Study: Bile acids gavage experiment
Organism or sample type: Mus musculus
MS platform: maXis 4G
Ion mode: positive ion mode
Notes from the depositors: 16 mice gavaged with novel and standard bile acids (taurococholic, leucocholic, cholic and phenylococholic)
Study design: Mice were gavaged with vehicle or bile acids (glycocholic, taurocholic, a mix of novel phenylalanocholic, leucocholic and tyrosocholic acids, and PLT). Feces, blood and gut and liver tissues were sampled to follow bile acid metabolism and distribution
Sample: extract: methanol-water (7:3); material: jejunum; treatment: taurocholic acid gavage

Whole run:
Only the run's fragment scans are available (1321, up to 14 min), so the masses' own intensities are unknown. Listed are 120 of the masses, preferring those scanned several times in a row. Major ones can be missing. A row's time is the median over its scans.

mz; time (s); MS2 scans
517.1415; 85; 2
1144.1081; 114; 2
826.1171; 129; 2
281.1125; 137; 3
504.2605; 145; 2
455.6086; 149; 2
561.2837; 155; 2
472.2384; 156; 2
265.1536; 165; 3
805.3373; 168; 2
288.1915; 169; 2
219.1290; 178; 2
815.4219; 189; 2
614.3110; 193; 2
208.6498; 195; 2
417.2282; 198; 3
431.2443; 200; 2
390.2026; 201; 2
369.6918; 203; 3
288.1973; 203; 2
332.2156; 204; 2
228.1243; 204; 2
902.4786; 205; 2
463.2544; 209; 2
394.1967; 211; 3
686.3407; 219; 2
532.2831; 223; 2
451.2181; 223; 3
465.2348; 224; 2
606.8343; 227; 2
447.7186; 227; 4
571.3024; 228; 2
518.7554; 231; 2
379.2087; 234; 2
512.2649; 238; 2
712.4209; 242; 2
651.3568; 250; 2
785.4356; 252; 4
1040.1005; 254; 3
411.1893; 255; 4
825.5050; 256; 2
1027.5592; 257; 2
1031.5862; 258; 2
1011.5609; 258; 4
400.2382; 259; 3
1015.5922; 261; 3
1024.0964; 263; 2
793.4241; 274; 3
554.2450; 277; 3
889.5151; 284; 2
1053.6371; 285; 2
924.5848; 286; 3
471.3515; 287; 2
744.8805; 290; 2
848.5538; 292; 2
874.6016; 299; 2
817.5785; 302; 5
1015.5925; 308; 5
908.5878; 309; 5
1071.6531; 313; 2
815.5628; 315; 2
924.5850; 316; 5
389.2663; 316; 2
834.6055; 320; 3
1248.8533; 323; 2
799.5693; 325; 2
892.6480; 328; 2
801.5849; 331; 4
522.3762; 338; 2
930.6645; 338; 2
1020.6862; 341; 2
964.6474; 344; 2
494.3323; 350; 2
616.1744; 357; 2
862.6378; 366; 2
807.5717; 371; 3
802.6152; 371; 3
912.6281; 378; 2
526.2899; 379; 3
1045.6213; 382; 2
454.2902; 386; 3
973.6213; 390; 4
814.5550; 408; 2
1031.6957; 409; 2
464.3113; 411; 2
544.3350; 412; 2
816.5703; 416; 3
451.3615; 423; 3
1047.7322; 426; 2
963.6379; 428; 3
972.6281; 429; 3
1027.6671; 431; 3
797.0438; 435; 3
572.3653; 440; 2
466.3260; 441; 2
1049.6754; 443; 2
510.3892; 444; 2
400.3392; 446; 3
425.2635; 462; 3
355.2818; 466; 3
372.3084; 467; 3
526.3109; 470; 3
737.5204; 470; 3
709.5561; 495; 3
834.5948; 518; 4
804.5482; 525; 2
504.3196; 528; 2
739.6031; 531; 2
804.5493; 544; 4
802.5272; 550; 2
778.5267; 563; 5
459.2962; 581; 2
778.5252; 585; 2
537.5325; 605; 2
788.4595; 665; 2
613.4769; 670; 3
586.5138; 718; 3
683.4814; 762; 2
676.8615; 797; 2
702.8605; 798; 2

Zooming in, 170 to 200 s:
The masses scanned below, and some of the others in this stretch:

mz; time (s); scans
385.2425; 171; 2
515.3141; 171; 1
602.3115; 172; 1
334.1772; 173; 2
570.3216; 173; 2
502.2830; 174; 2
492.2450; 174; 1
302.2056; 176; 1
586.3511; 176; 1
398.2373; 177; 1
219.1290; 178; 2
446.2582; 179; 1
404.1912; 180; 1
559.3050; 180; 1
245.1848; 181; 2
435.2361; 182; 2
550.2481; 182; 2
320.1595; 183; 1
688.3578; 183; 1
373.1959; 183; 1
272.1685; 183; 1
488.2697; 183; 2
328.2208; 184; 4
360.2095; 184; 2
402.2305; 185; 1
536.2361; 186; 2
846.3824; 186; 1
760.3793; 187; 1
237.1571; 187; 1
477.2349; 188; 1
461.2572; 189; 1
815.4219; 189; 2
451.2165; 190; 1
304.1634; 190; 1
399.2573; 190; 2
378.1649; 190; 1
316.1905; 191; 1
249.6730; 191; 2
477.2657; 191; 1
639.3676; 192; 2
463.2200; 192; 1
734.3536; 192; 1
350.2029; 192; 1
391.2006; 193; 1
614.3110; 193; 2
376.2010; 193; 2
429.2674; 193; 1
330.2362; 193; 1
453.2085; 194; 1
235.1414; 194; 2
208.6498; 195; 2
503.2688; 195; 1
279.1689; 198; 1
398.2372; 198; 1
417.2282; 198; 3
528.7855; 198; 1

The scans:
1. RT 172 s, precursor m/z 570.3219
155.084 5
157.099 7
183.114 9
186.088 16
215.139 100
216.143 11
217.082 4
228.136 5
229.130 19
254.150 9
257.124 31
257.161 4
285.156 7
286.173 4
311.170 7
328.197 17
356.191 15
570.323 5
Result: Ion C25H44N7O8+, likely [M+H]+ of C25H43N7O8; structure open. Confidence 0.74. Likely class: Polypeptides.
Annotated peaks:
570.323 C25H44N7O8+ precursor
311.170 C13H27O8+
286.173 C8H24N5O6+
254.150 C12H20N3O3+
229.130 C9H17N4O3+
215.139 C10H19N2O3+
186.088 C7H12N3O3+

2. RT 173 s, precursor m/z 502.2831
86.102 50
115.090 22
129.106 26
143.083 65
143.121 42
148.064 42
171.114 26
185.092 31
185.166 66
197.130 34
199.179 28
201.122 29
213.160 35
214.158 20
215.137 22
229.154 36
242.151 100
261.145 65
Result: Unassigned.

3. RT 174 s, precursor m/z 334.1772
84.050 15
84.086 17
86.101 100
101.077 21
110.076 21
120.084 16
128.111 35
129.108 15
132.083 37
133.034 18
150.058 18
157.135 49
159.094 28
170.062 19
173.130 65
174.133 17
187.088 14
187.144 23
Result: Tentative composition C14H28N3O4S+. A better scan would help confirm this. Much of the strong signal is not assigned to this ion.

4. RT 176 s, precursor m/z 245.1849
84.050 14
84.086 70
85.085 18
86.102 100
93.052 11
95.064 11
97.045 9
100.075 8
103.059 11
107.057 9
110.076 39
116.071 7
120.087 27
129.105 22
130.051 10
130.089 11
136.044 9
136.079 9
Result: The ion is C12H25N2O3+. A better scan would help confirm this. Much of the strong signal is not assigned to this ion.

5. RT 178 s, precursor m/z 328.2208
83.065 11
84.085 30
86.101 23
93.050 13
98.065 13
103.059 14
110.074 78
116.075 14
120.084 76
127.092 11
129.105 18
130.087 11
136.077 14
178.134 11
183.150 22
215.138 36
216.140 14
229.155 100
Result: Tentative composition C16H30N3O4+.

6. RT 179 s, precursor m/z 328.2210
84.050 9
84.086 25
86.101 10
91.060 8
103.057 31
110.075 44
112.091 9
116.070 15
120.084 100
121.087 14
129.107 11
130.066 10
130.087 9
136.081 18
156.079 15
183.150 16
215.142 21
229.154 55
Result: Tentative composition C16H30N3O4+. A better scan would help confirm this. Much of the strong signal is not assigned to this ion.

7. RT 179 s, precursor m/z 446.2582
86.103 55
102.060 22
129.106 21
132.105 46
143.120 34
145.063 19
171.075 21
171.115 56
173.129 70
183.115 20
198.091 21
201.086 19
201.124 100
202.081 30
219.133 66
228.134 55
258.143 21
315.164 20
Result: Unassigned.

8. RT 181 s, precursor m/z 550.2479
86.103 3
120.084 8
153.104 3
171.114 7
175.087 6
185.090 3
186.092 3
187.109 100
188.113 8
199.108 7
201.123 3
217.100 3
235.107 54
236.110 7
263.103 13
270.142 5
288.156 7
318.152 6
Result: Ion C25H36N5O9+, likely [M+H]+ of C25H35N5O9; structure open. Confidence 0.96. Likely class: Polypeptides.
Structure candidates for C25H35N5O9 [M+H]+, most likely first:
21% CC(NC(=O)C1CCCN1C(=O)C(NC(=O)C(Cc1ccccc1)NC(=O)C(N)CC(=O)O)C(C)O)C(=O)O (in silico)
79% not listed
Annotated peaks:
318.152 C9H24N3O9+
288.156 C12H22N3O5+
270.142 C7H20N5O6+
263.103 C13H15N2O4+
235.107 C12H15N2O3+
199.108 C9H15N2O3+
187.109 C8H15N2O3+
175.087 C10H11N2O+

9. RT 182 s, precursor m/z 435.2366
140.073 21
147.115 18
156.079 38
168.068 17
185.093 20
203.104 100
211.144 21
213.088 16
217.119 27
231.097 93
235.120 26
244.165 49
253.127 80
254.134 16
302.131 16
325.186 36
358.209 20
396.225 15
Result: No confident match or formula.

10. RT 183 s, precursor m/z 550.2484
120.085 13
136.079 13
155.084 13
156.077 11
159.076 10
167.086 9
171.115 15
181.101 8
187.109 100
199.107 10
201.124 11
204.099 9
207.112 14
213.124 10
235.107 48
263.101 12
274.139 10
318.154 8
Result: The ion is C25H36N5O9+. A better scan would help confirm this.

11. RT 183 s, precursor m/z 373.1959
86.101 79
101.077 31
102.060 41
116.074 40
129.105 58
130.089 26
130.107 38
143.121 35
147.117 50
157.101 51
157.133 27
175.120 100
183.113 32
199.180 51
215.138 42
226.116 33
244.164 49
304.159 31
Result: By mass alone: 157.101 C12H13+, 147.117 C11H15+.

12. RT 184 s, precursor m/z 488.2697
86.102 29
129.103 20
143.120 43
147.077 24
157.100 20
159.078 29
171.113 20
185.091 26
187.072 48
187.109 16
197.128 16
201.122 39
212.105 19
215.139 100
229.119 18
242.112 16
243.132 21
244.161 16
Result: Ion C21H38N5O8+, likely [M+H]+ of C21H37N5O8; structure open. A better scan would help confirm this. Confidence 0.79.
Annotated peaks:
243.132 C9H17N5O3+•
229.119 C10H17N2O4+
215.139 C10H19N2O3+
212.105 C11H16O4+•
197.128 C10H17N2O2+
187.109 C8H15N2O3+
187.072 C7H11N2O4+
171.113 C8H15N2O2+
147.077 C5H11N2O3+
129.103 C6H13N2O+

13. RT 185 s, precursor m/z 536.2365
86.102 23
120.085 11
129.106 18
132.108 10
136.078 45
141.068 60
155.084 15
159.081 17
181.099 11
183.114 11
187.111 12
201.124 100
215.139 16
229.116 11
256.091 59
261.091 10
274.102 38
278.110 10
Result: No annotation.

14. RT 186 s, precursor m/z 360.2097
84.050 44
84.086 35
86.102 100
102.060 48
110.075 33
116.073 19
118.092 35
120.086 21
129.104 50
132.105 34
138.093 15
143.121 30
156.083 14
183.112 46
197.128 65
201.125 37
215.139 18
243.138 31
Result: Tentative composition C16H30N3O6+. A better scan would help confirm this. Much of the strong signal is not assigned to this ion.

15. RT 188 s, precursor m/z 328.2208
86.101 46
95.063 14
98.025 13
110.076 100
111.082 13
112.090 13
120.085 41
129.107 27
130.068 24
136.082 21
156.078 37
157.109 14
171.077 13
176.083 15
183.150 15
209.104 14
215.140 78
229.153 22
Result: Tentative composition C16H30N3O4+. A better scan would help confirm this. Much of the strong signal is not assigned to this ion.

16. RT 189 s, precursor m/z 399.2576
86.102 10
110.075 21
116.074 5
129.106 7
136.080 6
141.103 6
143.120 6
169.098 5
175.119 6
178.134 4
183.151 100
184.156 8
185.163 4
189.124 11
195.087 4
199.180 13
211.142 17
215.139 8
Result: By mass alone: 169.098 C8H13N2O2+, 141.103 C7H13N2O+.

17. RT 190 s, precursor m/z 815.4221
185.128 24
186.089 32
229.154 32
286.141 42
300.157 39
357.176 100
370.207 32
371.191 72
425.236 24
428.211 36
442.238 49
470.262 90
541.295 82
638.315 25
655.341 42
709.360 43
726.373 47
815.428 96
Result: Tentative composition C34H59N10O13+. Confidence 0.69.
Annotated peaks:
815.428 C34H59N10O13+ precursor
709.360 C27H51N9O13+•
370.207 C15H32NO9+
229.154 C11H21N2O3+
185.128 C9H17N2O2+

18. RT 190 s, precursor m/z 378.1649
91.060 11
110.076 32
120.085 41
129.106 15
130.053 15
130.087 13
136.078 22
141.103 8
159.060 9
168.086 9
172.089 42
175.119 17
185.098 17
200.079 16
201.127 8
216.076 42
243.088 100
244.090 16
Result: By mass alone: 141.103 C7H13N2O+, 130.087 C6H12NO2+.

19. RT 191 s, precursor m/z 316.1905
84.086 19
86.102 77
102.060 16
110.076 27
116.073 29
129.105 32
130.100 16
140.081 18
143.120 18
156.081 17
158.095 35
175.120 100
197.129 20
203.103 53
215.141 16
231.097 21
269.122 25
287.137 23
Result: By mass alone: 156.081 C11H10N+.

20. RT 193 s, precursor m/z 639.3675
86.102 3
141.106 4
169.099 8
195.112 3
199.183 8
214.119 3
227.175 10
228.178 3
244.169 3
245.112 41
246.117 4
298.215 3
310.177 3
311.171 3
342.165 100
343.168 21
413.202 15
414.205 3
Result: Ion C30H51N6O9+, likely [M+H]+ of C30H50N6O9; structure open. Confidence 0.95. Likely class: Polypeptides.
Annotated peaks:
413.202 C18H29N4O7+
227.175 C12H23N2O2+

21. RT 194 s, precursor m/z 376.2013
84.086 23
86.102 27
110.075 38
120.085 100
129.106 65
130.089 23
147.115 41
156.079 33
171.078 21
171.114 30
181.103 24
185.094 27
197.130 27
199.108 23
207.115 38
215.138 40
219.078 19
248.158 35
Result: No annotation.

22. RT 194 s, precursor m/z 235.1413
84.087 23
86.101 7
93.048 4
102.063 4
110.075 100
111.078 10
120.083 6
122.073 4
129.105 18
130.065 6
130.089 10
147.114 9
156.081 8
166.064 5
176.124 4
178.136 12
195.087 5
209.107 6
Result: Unknown.

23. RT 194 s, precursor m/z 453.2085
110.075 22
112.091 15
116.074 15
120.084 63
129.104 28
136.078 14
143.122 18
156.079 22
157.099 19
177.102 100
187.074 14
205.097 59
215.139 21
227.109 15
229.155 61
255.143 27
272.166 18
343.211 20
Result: Neutral losses: C12H20O10 to 129.104.

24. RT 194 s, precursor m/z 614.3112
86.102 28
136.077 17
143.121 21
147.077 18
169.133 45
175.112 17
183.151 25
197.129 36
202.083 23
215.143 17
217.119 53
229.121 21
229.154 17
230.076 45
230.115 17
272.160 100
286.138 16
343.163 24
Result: Ion C26H44N7O10+, likely [M+H]+ of C26H43N7O10; structure open. A better scan would help confirm this. Confidence 0.83.
Annotated peaks:
343.163 C14H23N4O6+
272.160 C12H22N3O4+
230.115 C10H12N7+
230.076 C6H10N6O4+•
229.154 C11H21N2O3+
229.121 C11H13N6+
217.119 C9H17N2O4+
215.143 C15H19O+
202.083 C7H12N3O4+
197.129 C10H17N2O2+
175.112 C12H15O+
169.133 C9H17N2O+
147.077 C5H11N2O3+
136.077 C8H10NO+

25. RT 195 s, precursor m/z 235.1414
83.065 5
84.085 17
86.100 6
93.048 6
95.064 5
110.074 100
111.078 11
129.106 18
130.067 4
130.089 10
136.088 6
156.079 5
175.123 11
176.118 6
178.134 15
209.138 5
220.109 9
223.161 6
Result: Tentative composition C13H19N2O2+. May be an in-source fragment. Much of the strong signal is not assigned to this ion.

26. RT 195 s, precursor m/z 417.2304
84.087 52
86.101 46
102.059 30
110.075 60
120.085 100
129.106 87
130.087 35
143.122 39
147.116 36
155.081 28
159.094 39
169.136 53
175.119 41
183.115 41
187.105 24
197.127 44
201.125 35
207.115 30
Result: Unassigned.

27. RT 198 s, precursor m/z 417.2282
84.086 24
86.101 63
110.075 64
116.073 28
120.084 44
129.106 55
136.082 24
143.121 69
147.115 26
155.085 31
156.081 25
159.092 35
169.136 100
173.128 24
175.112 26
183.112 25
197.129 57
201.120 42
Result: By mass alone: 159.092 C10H11N2+, 156.081 C11H10N+. Possible markers: 159.092 (tryptophan immonium).

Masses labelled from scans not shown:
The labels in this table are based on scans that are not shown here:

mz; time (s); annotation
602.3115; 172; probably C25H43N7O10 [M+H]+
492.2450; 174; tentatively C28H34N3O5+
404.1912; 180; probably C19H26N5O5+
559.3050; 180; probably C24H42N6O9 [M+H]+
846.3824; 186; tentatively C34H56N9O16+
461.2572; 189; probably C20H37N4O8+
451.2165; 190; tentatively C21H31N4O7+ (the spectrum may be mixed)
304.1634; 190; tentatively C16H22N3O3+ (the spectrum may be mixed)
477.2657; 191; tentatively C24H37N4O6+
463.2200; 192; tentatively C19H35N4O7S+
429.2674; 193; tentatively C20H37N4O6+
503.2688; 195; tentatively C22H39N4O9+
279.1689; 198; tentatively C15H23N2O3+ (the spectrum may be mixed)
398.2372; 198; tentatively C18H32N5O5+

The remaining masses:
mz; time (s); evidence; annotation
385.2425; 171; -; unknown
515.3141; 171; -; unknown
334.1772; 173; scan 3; tentatively C14H28N3O4S+ (the spectrum may be mixed)
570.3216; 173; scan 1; probably C25H43N7O8 [M+H]+
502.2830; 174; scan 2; unknown
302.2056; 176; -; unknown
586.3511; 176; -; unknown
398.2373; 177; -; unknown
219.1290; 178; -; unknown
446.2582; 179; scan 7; unknown
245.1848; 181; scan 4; probably C12H25N2O3+ (the spectrum may be mixed)
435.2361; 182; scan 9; unknown
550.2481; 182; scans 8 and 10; probably C25H35N5O9 [M+H]+
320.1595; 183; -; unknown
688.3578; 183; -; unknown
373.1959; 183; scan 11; unknown
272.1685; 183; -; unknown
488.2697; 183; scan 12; probably C21H37N5O8 [M+H]+
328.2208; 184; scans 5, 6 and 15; tentatively C16H30N3O4+
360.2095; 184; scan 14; tentatively C16H30N3O6+ (the spectrum may be mixed)
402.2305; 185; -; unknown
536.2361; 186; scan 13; unknown
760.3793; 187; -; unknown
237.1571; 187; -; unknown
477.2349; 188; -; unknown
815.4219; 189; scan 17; tentatively C34H59N10O13+
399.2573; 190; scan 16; unknown
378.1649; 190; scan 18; unknown
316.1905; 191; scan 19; unknown
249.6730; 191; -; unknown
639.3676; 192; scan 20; probably C30H50N6O9 [M+H]+
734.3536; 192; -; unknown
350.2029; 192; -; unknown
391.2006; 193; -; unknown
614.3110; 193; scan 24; probably C26H43N7O10 [M+H]+
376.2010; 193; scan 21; unknown
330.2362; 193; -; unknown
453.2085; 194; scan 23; unknown
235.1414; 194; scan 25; tentatively C13H19N2O2+ (the spectrum may be mixed)
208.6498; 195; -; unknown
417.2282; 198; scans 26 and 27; unknown
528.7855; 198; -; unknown